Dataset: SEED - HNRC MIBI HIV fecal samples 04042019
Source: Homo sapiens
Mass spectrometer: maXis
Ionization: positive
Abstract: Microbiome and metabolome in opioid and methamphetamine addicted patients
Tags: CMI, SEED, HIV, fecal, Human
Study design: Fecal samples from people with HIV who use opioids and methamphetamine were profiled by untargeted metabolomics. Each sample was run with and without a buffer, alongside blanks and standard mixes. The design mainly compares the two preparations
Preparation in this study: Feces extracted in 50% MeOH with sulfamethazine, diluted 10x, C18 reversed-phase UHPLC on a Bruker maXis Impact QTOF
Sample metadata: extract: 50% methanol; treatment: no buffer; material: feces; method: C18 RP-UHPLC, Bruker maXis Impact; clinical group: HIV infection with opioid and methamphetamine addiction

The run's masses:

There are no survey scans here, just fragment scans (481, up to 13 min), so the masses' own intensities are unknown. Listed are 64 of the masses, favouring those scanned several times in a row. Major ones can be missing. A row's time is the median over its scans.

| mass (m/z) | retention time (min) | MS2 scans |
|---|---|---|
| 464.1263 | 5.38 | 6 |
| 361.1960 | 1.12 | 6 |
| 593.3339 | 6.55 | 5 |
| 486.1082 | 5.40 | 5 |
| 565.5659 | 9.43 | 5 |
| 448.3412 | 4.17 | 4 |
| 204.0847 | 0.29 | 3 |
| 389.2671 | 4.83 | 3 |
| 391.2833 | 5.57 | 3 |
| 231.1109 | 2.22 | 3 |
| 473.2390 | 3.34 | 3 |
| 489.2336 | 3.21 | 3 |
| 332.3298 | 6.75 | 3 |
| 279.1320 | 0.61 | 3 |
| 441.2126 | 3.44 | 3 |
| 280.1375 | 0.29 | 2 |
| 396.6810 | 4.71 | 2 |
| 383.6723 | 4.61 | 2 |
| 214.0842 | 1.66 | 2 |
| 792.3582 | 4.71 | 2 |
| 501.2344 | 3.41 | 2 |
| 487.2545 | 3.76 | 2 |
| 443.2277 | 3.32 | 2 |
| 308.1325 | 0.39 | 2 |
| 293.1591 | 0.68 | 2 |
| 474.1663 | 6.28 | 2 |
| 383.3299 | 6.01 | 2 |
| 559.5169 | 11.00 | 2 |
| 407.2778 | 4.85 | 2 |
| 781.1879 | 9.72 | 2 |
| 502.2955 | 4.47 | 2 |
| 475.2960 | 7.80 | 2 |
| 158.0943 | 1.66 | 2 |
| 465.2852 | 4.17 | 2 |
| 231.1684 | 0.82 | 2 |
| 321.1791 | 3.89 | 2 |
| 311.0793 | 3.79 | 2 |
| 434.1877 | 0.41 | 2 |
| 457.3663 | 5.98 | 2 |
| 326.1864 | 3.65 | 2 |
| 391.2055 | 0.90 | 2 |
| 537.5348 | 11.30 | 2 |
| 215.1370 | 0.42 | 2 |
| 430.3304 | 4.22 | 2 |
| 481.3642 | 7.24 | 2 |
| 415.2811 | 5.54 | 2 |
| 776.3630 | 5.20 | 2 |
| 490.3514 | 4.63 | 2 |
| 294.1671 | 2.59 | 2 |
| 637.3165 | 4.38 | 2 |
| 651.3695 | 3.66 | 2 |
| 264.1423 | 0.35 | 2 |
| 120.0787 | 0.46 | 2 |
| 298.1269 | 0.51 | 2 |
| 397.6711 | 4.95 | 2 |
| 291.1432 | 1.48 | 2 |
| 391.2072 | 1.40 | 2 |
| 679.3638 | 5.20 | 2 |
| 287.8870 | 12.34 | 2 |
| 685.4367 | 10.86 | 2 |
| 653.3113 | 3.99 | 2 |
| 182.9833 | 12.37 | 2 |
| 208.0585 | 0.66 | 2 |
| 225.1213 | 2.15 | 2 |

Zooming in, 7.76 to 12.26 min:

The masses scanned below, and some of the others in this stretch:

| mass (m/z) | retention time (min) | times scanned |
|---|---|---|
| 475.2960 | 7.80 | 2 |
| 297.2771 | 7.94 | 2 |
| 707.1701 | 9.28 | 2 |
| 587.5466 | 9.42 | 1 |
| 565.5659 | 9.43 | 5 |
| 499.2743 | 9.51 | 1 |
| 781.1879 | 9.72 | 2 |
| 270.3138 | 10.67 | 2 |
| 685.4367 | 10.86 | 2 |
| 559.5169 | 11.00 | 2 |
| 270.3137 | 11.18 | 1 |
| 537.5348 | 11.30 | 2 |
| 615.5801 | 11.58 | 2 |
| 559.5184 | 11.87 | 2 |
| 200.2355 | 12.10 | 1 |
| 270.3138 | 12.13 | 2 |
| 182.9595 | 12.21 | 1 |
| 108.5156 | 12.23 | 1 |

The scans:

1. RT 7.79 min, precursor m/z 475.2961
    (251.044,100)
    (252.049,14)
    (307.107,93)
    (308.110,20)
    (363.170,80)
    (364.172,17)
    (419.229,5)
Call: Likely formula C28H43O4P ([M+H]+, ion C28H44O4P+).
Peak formulas, by exact mass:
  251.044 C12H12O4P+
  307.107 C16H20O4P+
  363.170 C20H28O4P+
  419.229 C24H36O4P+ loss of C4H8

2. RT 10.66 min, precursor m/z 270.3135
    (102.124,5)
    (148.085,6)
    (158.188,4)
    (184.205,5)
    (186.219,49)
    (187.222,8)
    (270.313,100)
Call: The ion is C18H40N+. Likely class: Organonitrogen compounds.
Peak formulas, by exact mass:
  158.188 C10H24N+
  184.205 C12H26N+ loss of C6H14
  186.219 C12H28N+ loss of C6H12
  270.313 C18H40N+ precursor

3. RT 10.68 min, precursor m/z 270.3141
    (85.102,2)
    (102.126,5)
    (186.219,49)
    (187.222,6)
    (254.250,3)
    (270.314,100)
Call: The ion is C18H40N+. Likely class: Organonitrogen compounds.
Peak formulas, by exact mass:
  102.126 C6H16N+
  186.219 C12H28N+ loss of C6H12
  270.314 C18H40N+ precursor

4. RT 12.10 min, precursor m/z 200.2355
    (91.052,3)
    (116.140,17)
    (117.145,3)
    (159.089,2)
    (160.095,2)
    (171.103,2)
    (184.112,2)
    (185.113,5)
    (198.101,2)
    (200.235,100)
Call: The ion is C13H30N+. This scan alone may not settle the call.

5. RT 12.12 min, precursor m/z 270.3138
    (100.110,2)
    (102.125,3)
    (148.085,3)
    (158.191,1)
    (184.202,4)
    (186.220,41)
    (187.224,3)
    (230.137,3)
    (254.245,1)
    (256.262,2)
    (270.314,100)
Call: The ion is C18H40N+. Likely class: Organonitrogen compounds. This scan alone may not settle the call.
Peak formulas, by exact mass:
  100.110 C6H14N+
  186.220 C12H28N+ loss of C6H12
  270.314 C18H40N+ precursor

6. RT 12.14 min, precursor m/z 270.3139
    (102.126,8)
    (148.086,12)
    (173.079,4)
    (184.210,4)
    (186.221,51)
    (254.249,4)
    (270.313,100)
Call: The ion is C18H40N+. Likely class: Organonitrogen compounds.
Peak formulas, by exact mass:
  102.126 C6H16N+
  186.221 C12H28N+ loss of C6H12
  270.313 C18H40N+ precursor

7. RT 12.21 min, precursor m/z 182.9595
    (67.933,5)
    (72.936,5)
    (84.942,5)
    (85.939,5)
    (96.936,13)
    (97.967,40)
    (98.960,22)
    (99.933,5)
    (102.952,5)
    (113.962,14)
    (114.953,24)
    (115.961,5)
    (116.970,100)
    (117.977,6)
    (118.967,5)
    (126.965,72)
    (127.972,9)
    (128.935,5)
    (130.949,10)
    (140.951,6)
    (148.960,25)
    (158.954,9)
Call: Reads as inorganic or metal-containing ion.

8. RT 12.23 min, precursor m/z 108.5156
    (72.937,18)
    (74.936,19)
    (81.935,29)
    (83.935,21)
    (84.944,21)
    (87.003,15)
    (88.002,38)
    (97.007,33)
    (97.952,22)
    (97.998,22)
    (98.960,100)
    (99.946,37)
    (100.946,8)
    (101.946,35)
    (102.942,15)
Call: Reads as inorganic or metal-containing ion.

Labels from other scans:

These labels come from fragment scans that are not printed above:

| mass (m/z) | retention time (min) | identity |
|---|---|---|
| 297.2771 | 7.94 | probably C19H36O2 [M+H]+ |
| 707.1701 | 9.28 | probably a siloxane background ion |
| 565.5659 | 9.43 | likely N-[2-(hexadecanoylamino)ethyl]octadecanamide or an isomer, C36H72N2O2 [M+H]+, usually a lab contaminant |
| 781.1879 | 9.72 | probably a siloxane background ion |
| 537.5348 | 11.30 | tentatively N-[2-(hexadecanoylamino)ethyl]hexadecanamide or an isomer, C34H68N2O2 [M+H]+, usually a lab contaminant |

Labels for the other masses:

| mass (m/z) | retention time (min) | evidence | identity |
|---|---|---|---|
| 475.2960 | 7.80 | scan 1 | probably C28H43O4P [M+H]+ |
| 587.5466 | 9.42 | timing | probably [M+Na]+ of the molecule that gives 565.5659 (likely N-[2-(hexadecanoylamino)ethyl]octadecanamide or an isomer), usually a lab contaminant |
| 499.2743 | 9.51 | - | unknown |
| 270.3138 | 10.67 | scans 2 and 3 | C18H40N+ |
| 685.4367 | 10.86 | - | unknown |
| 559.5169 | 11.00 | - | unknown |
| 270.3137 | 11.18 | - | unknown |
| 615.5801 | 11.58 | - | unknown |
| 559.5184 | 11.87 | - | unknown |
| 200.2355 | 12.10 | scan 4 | probably C13H30N+ |
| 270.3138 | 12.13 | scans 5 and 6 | probably C18H40N+ |
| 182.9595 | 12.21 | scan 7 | probably an inorganic or metal-containing ion |
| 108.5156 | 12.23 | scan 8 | probably an inorganic or metal-containing ion |

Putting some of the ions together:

- At 9.43 min, 2 masses probably come from one molecule, likely N-[2-(hexadecanoylamino)ethyl]octadecanamide or an isomer (C36H72N2O2), usually a lab contaminant: 565.5659 [M+H]+ and 587.5466 [M+Na]+.